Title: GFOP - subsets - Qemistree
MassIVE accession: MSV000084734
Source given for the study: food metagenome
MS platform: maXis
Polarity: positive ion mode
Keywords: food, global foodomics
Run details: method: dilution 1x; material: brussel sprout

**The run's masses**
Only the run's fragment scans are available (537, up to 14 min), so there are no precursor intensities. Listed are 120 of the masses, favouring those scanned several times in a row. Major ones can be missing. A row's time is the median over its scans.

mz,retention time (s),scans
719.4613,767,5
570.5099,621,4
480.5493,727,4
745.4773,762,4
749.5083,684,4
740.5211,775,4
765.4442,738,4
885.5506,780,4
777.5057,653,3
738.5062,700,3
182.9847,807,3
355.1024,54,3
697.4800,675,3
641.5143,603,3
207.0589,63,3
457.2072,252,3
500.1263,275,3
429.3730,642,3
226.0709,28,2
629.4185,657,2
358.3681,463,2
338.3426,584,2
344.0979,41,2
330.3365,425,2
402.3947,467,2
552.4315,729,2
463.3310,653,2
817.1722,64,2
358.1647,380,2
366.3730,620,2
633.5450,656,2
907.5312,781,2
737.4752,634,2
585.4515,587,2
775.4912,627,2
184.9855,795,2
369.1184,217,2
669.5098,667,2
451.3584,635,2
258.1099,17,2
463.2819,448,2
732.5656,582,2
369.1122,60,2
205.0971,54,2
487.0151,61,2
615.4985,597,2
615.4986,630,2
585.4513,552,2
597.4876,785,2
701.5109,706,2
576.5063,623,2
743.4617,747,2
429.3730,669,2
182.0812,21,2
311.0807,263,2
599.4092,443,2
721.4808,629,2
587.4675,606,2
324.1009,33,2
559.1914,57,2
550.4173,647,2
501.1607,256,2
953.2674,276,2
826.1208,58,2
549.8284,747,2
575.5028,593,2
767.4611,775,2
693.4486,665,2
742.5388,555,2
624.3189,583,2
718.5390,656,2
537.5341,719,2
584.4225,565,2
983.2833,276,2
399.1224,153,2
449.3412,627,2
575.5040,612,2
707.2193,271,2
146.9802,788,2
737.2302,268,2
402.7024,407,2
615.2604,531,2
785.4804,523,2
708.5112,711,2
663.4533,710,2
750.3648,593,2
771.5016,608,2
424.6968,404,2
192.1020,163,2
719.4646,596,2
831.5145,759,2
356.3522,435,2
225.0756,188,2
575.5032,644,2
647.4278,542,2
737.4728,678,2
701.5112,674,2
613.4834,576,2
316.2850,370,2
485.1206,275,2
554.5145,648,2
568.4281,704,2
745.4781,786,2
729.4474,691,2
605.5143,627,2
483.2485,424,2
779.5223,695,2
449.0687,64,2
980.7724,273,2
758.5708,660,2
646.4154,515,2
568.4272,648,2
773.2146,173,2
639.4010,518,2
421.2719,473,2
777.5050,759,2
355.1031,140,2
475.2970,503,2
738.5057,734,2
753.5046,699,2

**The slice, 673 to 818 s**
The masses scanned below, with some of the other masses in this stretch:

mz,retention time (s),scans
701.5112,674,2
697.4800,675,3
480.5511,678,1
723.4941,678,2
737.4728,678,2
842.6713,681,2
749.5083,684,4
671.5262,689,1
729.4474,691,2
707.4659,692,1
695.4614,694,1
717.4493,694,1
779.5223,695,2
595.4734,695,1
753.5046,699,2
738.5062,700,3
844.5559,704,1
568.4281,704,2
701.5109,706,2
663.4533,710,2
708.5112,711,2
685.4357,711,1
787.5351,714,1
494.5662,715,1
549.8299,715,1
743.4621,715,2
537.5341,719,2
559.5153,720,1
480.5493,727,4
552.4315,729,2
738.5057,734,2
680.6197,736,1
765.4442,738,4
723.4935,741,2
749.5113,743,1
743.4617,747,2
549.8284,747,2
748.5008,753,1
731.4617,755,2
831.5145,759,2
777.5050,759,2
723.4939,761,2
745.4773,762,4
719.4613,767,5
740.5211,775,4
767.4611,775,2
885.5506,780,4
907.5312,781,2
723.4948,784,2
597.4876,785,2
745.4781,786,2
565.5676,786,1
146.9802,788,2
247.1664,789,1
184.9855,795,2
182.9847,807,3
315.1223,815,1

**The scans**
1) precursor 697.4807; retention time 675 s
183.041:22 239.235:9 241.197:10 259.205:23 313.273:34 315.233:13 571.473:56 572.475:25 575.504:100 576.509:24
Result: Likely formula C39H69O8P ([M+H]+, ion C39H70O8P+). A better scan would help confirm this. Confidence 0.76.
Chance of each structure for C39H69O8P [M+H]+: CCC=CCC=CCC=CCC=CCCCCC(=O)OC(COC(=O)CCCCCCCCCCCCCCC)COP(=O)(O)OCC 0.14; CCCCC=CCC=CCCCCCCCC(=O)OCC(COP(=O)(O)OCC)OC(=O)CCCCCCCC=CCC=CCCCC 0.08; CCC=CCC=CCC=CCCCCCCCCCC(=O)OC(COC(=O)CCCCCCCC=CCCCC)COP(=O)(O)OCC 0.05; CCCC=CCC=CCCCCCCCC(=O)OCC(COP(=O)(O)OCC)OC(=O)CCCCCCCC=CCC=CCCCCC 0.05; CCC=CCC=CCC=CCC=CCCCCCCC(=O)OC(COC(=O)CCCCCCCCCCCCC)COP(=O)(O)OCC 0.04; none of these 0.64
Assigned peaks: 575.504 C37H67O4+ (C2H3O4P lost); 571.473 C37H63O4+ (C2H7O4P lost); 315.233 C21H31O2+; 313.273 C19H37O3+; 259.205 C18H27O+; 183.041 C5H12O5P+

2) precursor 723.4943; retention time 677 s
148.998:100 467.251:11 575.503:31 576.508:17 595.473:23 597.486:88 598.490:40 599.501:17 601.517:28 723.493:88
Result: [M+Na]+ of C39H73O8P; a weak lead is CCCCCC=CCC=CCCCCCCCC(=O)OCC(COP(=O)(O)OCC)OC(=O)CCCCCCCCCCCCCCC or something close to it. Confidence 0.52. Likely class: Glycerophospholipids.
Assigned peaks: 723.493 C39H73NaO8P+ precursor; 601.517 C37H70NaO4+ (C2H3O4P lost); 599.501 C37H68NaO4+ (C2H5O4P lost); 467.251 C23H41NaO6P+; 148.998 C2H7NaO4P+

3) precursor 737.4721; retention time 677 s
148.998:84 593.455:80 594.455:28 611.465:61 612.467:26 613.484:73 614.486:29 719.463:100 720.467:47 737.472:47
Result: Ranked ion formulas (unconfirmed): C36H70N2O11P+ 0.40. Precursor loses H2O to 719.463.

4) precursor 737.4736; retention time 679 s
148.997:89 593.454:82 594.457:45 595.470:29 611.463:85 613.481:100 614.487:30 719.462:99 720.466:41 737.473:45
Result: Precursor loses H2O to 719.462.

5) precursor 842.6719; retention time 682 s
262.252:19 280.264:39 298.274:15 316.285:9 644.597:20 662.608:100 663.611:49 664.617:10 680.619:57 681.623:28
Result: Tentatively the lipid HexCer 42:2;O4 (C48H91NO10, [M+H]+). Confidence 0.63.
Assigned peaks: 680.619 C42H82NO5+ (C6H10O5 lost); 662.608 C42H80NO4+ (C6H12O6 lost); 644.597 C42H78NO3+ (C6H14O7 lost); 316.285 C18H38NO3+; 298.274 C18H36NO2+; 280.264 C18H34NO+; 262.252 C18H32N+

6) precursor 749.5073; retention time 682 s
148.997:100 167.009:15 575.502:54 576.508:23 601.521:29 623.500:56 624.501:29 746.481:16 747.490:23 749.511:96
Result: Likely formula C41H75O8P ([M+Na]+, ion C41H75NaO8P+). Confidence 0.92.
Assigned peaks: 749.511 C41H75NaO8P+ precursor; 601.521 C39H69O4+ (C2H6NaO4P lost); 167.009 C2H9NaO5P+; 148.997 C2H7NaO4P+

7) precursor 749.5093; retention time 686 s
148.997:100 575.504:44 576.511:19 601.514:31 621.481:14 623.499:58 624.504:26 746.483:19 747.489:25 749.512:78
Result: Likely formula C41H75O8P ([M+Na]+, ion C41H75NaO8P+). A better scan would help confirm this. Confidence 0.86.
Assigned peaks: 749.512 C41H75NaO8P+ precursor; 148.997 C2H7NaO4P+

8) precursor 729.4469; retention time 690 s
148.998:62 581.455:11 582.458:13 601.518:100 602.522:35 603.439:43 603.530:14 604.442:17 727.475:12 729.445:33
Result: Ion formula probably C40H67NaO8P+.

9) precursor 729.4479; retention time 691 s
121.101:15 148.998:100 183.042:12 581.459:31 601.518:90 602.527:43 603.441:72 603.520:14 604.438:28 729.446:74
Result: Ion formula probably C40H67NaO8P+. Confidence 0.72. Likely class: Glycerophospholipids.
Chance of each structure for C40H67O8P [M+Na]+: CCC=CCC=CCC=CCC=CCCCCC(=O)OC(COC(=O)CCCCCCCC=CCC=CCCCC)COP(=O)(O)OCC 0.10; CCC=CCC=CCC=CCC=CCC=CCC=CCCC(=O)OC(COC(=O)CCCCCCCCCCCC)COP(=O)(O)OCC 0.06; CCC=CCC=CCC=CCC=CCC=CCCCC(=O)OC(COC(=O)CCCCCCCC=CCCCCC)COP(=O)(O)OCC 0.04; none of these 0.80
Assigned peaks: 729.446 C40H67NaO8P+ precursor; 581.459 C38H61O4+ (C2H6NaO4P lost); 148.998 C2H7NaO4P+; 121.101 C9H13+

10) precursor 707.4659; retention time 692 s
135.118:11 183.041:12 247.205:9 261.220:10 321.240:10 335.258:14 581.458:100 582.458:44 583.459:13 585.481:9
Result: Ion formula probably C40H68O8P+. Confidence 0.71. Likely class: Glycerophospholipids. Another ion of the same compound would help confirm this.
Assigned peaks: 581.458 C38H61O4+ (C2H7O4P lost); 335.258 C21H35O3+; 261.220 C18H29O+; 247.205 C17H27O+; 183.041 C5H12O5P+; 135.118 C10H15+

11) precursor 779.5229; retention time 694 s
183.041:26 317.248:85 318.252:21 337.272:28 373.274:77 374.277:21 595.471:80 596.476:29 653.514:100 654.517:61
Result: Unassigned.

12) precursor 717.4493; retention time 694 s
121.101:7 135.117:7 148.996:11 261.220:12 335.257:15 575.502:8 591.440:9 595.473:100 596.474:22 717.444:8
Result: Small ions: 135.117 C10H15+, 121.101 C9H13+.

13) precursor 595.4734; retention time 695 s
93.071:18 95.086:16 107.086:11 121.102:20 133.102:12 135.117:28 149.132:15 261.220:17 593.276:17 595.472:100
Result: Ion formula C39H63O4+; adduct and structure open. Confidence 0.97.
Assigned peaks: 595.472 C39H63O4+ precursor; 261.220 C18H29O+; 149.132 C11H17+; 135.117 C10H15+; 133.102 C10H13+; 121.102 C9H13+; 107.086 C8H11+; 95.086 C7H11+; 93.071 C7H9+

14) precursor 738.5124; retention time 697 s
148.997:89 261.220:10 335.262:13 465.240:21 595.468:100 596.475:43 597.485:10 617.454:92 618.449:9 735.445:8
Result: Likely the lipid PE 36:5 (C41H72NO8P, [M+H]+). Confidence 0.83.
Assigned peaks: 617.454 C34H66O7P+ (C7H7NO lost); 595.468 C32H68O7P+ (C9H5NO lost); 465.240 C25H38O6P+; 335.262 C24H33N+•; 261.220 C18H29O+

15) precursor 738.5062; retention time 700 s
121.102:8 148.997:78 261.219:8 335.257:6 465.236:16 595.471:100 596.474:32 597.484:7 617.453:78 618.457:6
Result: Ion formula probably C41H73NO8P+. Confidence 0.84.
Assigned peaks: 617.453 C34H66O7P+ (C7H7NO lost); 335.257 C21H35O3+; 121.102 C9H13+

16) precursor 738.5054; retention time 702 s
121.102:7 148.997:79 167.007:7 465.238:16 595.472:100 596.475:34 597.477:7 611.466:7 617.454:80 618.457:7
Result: Ion formula probably C41H73NO8P+. Confidence 0.84.
Assigned peaks: 617.454 C34H66O7P+ (C7H7NO lost); 465.238 C25H38O6P+; 121.102 C9H13+

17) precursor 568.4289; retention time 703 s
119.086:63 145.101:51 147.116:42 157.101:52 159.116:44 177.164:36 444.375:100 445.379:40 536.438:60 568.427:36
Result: Small ions: 159.116 C12H15+, 157.101 C12H13+, 147.116 C11H15+, 145.101 C11H13+, 119.086 C9H11+.

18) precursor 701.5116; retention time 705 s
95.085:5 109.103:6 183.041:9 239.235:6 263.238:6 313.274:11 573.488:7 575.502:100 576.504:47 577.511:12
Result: Likely formula C39H73O8P ([M+H]+, ion C39H74O8P+). Confidence 1.00. Likely class: Glycerophospholipids.
Assigned peaks: 575.502 C37H67O4+ (C2H7O4P lost); 573.488 C37H65O4+; 313.274 C19H37O3+; 263.238 C18H31O+; 183.041 C5H12O5P+; 95.085 C7H11+

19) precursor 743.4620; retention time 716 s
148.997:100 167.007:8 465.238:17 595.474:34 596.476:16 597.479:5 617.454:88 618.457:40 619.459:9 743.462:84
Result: Likely formula C41H69O8P ([M+Na]+, ion C41H69NaO8P+). Confidence 0.97. Likely class: Glycerophospholipids.
Assigned peaks: 743.462 C41H69NaO8P+ precursor; 595.474 C39H63O4+ (C2H6NaO4P lost); 167.007 C2H9NaO5P+; 148.997 C2H7NaO4P+

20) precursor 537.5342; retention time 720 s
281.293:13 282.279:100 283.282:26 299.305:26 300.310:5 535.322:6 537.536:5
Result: [M+H]+ of C34H68N2O2; a weak lead is N-[2-(hexadecanoylamino)ethyl]hexadecanamide, CCCCCCCCCCCCCCCC(=O)NCCNC(=O)CCCCCCCCCCCCCCC or something close to it. A better scan would help confirm this. Confidence 0.50.
Assigned peaks: 537.536 C34H69N2O2+ precursor; 299.305 C18H39N2O+; 282.279 C18H36NO+

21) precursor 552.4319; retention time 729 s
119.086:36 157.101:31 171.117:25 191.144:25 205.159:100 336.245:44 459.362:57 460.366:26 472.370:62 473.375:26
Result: Small ions: 171.117 C13H15+, 157.101 C12H13+, 119.086 C9H11+.

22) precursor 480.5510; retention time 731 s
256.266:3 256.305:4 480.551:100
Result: Ion formula probably C33H70N+.

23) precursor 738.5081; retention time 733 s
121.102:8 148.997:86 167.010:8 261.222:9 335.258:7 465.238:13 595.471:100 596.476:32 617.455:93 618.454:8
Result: Ion formula probably C41H73NO8P+. Confidence 0.84.
Assigned peaks: 618.454 C40H60NO4+; 617.455 C34H66O7P+ (C7H7NO lost); 465.238 C25H38O6P+; 335.258 C21H35O3+; 261.222 C18H29O+; 167.010 C4H8O5P+; 121.102 C9H13+

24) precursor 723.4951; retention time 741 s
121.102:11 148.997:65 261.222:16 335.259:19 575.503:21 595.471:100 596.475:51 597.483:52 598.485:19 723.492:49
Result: Ion formula probably C39H73NaO8P+. Confidence 0.56.
Chance of each structure for C39H73O8P [M+Na]+: 1-palmitoyl-2-linoleoyl-glycero-3-phosphoethanol, CCCCCC=CCC=CCCCCCCCC(=O)OC(COC(=O)CCCCCCCCCCCCCCC)COP(=O)(O)OCC 0.27; CCCCCC=CCC=CCCCCCCCC(=O)OCC(COP(=O)(O)OCC)OC(=O)CCCCCCCCCCCCCCC 0.08; CCCCCC=CCC=CCCCCCCCC(=O)OC(COC(=O)C(C)CCCCCCCCCCCCC)COP(=O)(O)OCC 0.04; CCCCCC=CCC=CCCCCCCCCCC(=O)OC(COC(=O)CCCCCCCCCCCCC)COP(=O)(O)OCC 0.03; none of these 0.58
Assigned peaks: 723.492 C39H73NaO8P+ precursor; 335.259 C21H35O3+; 261.222 C18H29O+; 148.997 C2H7NaO4P+; 121.102 C9H13+

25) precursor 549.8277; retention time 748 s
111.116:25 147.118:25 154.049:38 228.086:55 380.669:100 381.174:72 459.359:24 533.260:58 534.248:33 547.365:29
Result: Small ions: 147.118 C11H15+, 111.116 C8H15+.

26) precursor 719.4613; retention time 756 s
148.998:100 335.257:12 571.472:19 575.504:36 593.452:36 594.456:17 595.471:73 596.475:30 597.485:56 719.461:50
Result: Ion formula probably C39H69NaO8P+. Confidence 0.68.
Assigned peaks: 719.461 C39H69NaO8P+ precursor; 597.485 C37H66NaO4+ (C2H3O4P lost); 595.471 C37H64NaO4+ (C2H5O4P lost); 148.998 C2H7NaO4P+

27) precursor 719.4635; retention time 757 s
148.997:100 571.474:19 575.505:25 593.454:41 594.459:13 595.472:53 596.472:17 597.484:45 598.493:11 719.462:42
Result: Ion formula probably C39H69NaO8P+. Confidence 0.68.
Assigned peaks: 719.462 C39H69NaO8P+ precursor; 598.493 C37H67NaO4+•; 597.484 C37H66NaO4+ (C2H3O4P lost); 595.472 C37H64NaO4+ (C2H5O4P lost); 571.474 C37H63O4+ (C2H6NaO4P lost); 148.997 C2H7NaO4P+

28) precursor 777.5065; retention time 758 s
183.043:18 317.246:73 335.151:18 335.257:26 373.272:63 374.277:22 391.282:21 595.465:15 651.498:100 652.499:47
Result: Ion formula probably C44H74O9P+. Confidence 0.68.
Assigned peaks: 391.282 C24H39O4+; 373.272 C24H37O3+; 335.257 C21H35O3+; 317.246 C21H33O2+; 183.043 C12H7O2+

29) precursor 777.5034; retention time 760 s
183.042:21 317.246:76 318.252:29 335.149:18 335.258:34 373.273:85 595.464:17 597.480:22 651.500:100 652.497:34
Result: Ion formula probably C44H74O9P+. Confidence 0.68.
Assigned peaks: 652.497 C42H69O3P+•; 373.273 C24H37O3+; 335.258 C21H35O3+; 335.149 C18H23O6+; 317.246 C21H33O2+; 183.042 C5H12O5P+

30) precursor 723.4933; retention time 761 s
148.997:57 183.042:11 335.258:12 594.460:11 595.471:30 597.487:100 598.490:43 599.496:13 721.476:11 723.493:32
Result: Likely formula C41H71O8P ([M+H]+, ion C41H72O8P+). Confidence 0.81. Likely class: Glycerophospholipids. Another ion of the same compound would help confirm this.
Assigned peaks: 723.493 C41H72O8P+ precursor; 335.258 C21H35O3+; 183.042 C5H12O5P+

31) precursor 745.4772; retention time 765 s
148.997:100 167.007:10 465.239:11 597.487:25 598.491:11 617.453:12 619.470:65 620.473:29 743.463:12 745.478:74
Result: Likely formula C41H71O8P ([M+Na]+, ion C41H71NaO8P+). Confidence 0.95. Likely class: Glycerophospholipids.
Assigned peaks: 745.478 C41H71NaO8P+ precursor; 167.007 C2H9NaO5P+; 148.997 C2H7NaO4P+

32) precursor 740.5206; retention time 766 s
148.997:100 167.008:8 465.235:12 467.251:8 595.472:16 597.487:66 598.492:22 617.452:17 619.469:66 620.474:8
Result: Ion formula probably C41H75NO8P+. Confidence 0.88. Likely class: Glycerophospholipids.
Assigned peaks: 619.469 C34H68O7P+ (C7H7NO lost); 617.452 C34H66O7P+ (C7H9NO lost)

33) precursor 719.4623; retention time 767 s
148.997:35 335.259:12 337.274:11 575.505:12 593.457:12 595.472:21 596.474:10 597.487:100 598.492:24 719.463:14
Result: Ion formula probably C39H69NaO8P+. Confidence 0.68.
Assigned peaks: 719.463 C39H69NaO8P+ precursor; 597.487 C37H66NaO4+ (C2H3O4P lost); 595.472 C37H64NaO4+ (C2H5O4P lost); 337.274 C21H37O3+; 335.259 C21H35O3+; 148.997 C2H7NaO4P+

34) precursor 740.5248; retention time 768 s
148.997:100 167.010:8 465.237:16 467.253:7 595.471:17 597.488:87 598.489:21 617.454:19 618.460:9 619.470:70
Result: Ion formula probably C41H75NO8P+. Confidence 0.88. Likely class: Glycerophospholipids.
Assigned peaks: 619.470 C34H68O7P+ (C7H7NO lost); 617.454 C34H66O7P+ (C7H9NO lost); 467.253 C25H40O6P+; 167.010 C4H8O5P+

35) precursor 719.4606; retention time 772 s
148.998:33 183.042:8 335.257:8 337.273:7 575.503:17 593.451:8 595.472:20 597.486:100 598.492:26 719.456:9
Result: Ion formula probably C39H69NaO8P+. Confidence 0.68.
Assigned peaks: 719.456 C39H69NaO8P+ precursor; 597.486 C37H66NaO4+ (C2H3O4P lost); 595.472 C37H64NaO4+ (C2H5O4P lost); 148.998 C2H7NaO4P+

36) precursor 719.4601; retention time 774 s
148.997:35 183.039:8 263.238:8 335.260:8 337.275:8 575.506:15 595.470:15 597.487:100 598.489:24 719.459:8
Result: Ion formula probably C39H69NaO8P+. Confidence 0.68.
Assigned peaks: 719.459 C39H69NaO8P+ precursor; 597.487 C37H66NaO4+ (C2H3O4P lost); 595.470 C37H64NaO4+ (C2H5O4P lost); 575.506 C37H67O4+ (C2H2NaO4P lost); 337.275 C21H37O3+; 335.260 C21H35O3+; 263.238 C18H31O+; 148.997 C2H7NaO4P+

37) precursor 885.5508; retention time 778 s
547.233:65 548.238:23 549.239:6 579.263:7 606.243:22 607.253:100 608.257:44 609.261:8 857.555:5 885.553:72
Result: Likely formula C55H72N4O6 ([M+H]+, ion C55H73N4O6+). Confidence 0.90. Likely class: Tetrapyrroles and derivatives.
Assigned peaks: 885.553 C55H73N4O6+ precursor; 857.555 C54H73N4O5+ (CO lost); 607.253 C35H35N4O6+; 579.263 C34H35N4O5+; 547.233 C33H31N4O4+

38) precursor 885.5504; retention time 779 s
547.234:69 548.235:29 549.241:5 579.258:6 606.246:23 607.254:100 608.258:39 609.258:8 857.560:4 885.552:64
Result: Likely formula C55H72N4O6 ([M+H]+, ion C55H73N4O6+). Confidence 0.90. Likely class: Tetrapyrroles and derivatives.
Assigned peaks: 885.552 C55H73N4O6+ precursor; 607.254 C35H35N4O6+; 606.246 C35H34N4O6+•; 579.258 C34H35N4O5+; 547.234 C33H31N4O4+

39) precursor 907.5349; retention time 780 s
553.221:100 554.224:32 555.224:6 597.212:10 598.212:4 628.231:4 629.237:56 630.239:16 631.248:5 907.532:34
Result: Elutes with scan 37, and together they fit one molecule, C55H72N4O6, as [M+H]+ there and [M+Na]+ here. The ion is then C55H72N4NaO6+.
Chance of each structure for C55H72N4O6 [M+Na]+: Pheophytin-b, C=Cc1c(C)c2cc3nc(c4c5[nH]c(cc6nc(cc1[nH]2)C(C=O)=C6CC)c(C)c5C(=O)C4C(=O)OC)C(CCC(=O)OCC=C(C)CCCC(C)CCCC(C)CCCC(C)C)C3C 0.12; none of these 0.88
Assigned peaks: 907.532 C55H72N4NaO6+ precursor; 597.212 C34H30N4NaO5+

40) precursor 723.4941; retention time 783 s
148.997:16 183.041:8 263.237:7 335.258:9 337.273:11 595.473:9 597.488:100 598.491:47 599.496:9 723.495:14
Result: Likely formula C41H71O8P ([M+H]+, ion C41H72O8P+). Confidence 0.99.
Chance of each structure for C41H71O8P [M+H]+: CCC=CCC=CCC=CCCCCCCCC(=O)OC(COC(=O)CCCCCCCC=CCC=CCCCCC)COP(=O)(O)OCC 0.47; none of these 0.53
Assigned peaks: 723.495 C41H72O8P+ precursor; 337.273 C21H37O3+; 335.258 C21H35O3+; 263.237 C18H31O+; 183.041 C5H12O5P+

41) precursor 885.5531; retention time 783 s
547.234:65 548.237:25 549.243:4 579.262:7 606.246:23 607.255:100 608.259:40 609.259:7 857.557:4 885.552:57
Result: Likely formula C55H72N4O6 ([M+H]+, ion C55H73N4O6+). Confidence 0.90. Likely class: Tetrapyrroles and derivatives.
Assigned peaks: 885.552 C55H73N4O6+ precursor; 857.557 C54H73N4O5+ (CO lost); 607.255 C35H35N4O6+; 606.246 C35H34N4O6+•; 579.262 C34H35N4O5+; 547.234 C33H31N4O4+

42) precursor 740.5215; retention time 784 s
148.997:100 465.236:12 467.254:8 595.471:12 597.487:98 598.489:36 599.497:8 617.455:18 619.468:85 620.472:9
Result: Ion formula probably C41H75NO8P+. Confidence 0.88. Likely class: Glycerophospholipids.
Assigned peaks: 619.468 C34H68O7P+ (C7H7NO lost); 617.455 C34H66O7P+ (C7H9NO lost); 467.254 C25H40O6P+

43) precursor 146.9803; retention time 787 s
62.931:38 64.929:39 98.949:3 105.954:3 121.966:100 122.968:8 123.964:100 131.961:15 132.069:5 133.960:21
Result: Likely inorganic or metal-containing ion. Confidence 0.80.

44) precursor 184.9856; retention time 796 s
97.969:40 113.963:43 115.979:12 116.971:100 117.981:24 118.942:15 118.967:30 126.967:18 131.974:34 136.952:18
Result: Likely inorganic or metal-containing ion. A better scan would help confirm this. Confidence 0.78.

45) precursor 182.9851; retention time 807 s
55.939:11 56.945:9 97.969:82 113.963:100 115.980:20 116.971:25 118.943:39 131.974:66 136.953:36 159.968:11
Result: Likely inorganic or metal-containing ion. Confidence 0.80.

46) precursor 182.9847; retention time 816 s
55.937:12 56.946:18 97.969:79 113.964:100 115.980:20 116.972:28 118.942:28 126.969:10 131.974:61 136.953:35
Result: Likely inorganic or metal-containing ion. Confidence 0.80.

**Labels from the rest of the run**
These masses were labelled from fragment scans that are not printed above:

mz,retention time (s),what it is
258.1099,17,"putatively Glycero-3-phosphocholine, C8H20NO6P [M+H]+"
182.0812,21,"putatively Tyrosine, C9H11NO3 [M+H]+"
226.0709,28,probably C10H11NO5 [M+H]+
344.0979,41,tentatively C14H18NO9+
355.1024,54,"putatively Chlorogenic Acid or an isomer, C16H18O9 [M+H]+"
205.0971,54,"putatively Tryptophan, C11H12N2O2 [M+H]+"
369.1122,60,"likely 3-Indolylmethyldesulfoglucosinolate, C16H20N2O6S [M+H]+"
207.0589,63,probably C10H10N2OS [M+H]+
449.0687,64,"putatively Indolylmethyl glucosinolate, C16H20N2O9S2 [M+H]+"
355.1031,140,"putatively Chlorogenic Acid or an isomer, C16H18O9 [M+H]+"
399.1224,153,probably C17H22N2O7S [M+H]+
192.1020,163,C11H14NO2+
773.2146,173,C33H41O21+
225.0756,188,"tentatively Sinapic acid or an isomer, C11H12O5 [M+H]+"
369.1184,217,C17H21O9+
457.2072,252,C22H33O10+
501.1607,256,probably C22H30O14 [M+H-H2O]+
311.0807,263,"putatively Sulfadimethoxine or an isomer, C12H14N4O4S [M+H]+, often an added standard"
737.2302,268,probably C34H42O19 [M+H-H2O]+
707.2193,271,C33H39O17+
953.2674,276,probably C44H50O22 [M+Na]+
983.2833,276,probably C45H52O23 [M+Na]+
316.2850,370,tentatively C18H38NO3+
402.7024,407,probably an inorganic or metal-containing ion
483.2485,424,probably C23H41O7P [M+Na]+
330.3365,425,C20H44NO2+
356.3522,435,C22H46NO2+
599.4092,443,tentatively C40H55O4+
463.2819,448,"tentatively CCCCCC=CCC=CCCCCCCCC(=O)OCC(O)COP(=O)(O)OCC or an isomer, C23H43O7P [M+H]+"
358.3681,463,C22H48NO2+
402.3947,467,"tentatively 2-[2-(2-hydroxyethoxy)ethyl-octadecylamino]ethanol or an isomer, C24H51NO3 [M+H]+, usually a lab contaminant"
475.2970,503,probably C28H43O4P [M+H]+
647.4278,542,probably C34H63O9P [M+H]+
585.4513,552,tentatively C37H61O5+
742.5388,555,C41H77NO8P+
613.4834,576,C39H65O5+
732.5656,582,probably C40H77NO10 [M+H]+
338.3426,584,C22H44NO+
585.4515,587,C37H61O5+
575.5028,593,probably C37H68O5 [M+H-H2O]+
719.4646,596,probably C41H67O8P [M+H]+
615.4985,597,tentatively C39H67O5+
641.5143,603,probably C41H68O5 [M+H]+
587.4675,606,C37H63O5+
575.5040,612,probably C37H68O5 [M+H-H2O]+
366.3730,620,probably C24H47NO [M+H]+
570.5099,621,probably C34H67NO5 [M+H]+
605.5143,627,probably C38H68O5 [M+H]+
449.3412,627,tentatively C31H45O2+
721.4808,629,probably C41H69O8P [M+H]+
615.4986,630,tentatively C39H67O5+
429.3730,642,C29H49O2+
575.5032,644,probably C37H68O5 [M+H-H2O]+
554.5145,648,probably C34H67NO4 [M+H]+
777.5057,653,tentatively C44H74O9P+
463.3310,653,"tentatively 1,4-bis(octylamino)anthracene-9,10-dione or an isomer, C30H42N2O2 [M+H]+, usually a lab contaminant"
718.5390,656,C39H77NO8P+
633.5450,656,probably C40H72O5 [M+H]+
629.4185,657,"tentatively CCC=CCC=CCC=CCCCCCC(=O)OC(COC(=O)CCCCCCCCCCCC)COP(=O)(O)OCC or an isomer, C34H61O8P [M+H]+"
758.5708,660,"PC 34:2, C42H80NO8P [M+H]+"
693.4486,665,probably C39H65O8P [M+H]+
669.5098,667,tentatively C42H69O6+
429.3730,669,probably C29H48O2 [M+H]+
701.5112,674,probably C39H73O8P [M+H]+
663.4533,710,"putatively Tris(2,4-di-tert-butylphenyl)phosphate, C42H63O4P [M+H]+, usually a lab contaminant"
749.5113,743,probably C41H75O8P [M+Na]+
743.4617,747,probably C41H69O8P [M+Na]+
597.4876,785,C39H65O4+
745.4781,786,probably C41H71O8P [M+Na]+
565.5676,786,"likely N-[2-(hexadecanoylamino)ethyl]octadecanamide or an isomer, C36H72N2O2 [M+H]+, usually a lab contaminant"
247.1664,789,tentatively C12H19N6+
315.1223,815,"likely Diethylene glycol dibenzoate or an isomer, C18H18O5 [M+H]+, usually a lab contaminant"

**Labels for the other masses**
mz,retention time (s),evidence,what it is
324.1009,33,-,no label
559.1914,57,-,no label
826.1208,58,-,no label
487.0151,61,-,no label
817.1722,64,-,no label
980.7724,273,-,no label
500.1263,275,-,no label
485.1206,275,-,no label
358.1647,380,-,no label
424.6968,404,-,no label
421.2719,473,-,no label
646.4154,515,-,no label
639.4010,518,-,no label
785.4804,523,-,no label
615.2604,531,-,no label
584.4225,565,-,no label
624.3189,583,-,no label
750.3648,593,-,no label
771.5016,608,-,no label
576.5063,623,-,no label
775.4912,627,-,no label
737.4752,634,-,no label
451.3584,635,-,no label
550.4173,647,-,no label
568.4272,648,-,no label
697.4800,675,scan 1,probably C39H69O8P [M+H]+
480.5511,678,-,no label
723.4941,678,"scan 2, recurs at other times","tentatively CCCCCC=CCC=CCCCCCCCC(=O)OCC(COP(=O)(O)OCC)OC(=O)CCCCCCCCCCCCCCC or an isomer, C39H73O8P [M+Na]+ (perhaps background, or a peak's tail)"
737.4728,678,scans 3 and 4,no label
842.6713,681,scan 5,"tentatively HexCer 42:2;O4, C48H91NO10 [M+H]+"
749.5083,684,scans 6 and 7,probably C41H75O8P [M+Na]+
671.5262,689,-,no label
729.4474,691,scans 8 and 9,tentatively C40H67NaO8P+
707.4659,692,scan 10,tentatively C40H68O8P+
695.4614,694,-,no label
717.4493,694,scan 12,no label
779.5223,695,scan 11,no label
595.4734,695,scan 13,C39H63O4+
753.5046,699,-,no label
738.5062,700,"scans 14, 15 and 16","likely PE 36:5, C41H72NO8P [M+H]+"
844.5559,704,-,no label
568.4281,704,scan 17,no label
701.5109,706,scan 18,probably C39H73O8P [M+H]+
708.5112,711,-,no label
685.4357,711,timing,"probably [M+Na]+ of the molecule that gives 663.4533 (putatively Tris(2,4-di-tert-butylphenyl)phosphate), usually a lab contaminant"
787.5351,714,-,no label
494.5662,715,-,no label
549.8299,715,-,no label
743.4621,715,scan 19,probably C41H69O8P [M+Na]+
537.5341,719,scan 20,"tentatively N-[2-(hexadecanoylamino)ethyl]hexadecanamide or an isomer, C34H68N2O2 [M+H]+, usually a lab contaminant"
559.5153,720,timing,"probably [M+Na]+ of the molecule that gives 537.5341 (tentatively N-[2-(hexadecanoylamino)ethyl]hexadecanamide or an isomer), usually a lab contaminant"
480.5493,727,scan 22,tentatively C33H70N+
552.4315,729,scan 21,no label
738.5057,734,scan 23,tentatively C41H73NO8P+
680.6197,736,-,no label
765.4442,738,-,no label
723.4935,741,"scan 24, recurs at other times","tentatively C39H73NaO8P+ (perhaps background, or a peak's tail)"
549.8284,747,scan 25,no label
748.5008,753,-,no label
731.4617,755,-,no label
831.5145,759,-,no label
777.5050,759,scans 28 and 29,tentatively C44H74O9P+
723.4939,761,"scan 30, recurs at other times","probably C41H71O8P [M+H]+ (perhaps background, or a peak's tail)"
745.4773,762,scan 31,probably C41H71O8P [M+Na]+
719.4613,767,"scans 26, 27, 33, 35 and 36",tentatively C39H69NaO8P+
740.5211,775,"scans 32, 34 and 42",tentatively C41H75NO8P+
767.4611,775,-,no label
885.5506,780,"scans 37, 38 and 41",probably C55H72N4O6 [M+H]+
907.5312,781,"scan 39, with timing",probably [M+Na]+ of the molecule that gives 885.5506 (C55H72N4O6)
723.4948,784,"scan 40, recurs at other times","probably C41H71O8P [M+H]+ (perhaps background, or a peak's tail)"
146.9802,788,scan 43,probably an inorganic or metal-containing ion
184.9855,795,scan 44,probably an inorganic or metal-containing ion
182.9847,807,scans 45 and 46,probably an inorganic or metal-containing ion

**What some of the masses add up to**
- At 710 s, 2 masses probably come from one molecule, putatively Tris(2,4-di-tert-butylphenyl)phosphate (C42H63O4P), usually a lab contaminant: 663.4533 [M+H]+ and 685.4357 [M+Na]+.
- At 719 s, 2 masses probably come from one molecule, tentatively N-[2-(hexadecanoylamino)ethyl]hexadecanamide or an isomer (C34H68N2O2), usually a lab contaminant: 537.5341 [M+H]+ and 559.5153 [M+Na]+.
- At 780 s, 2 masses probably come from one molecule, C55H72N4O6: 885.5506 [M+H]+ and 907.5312 [M+Na]+.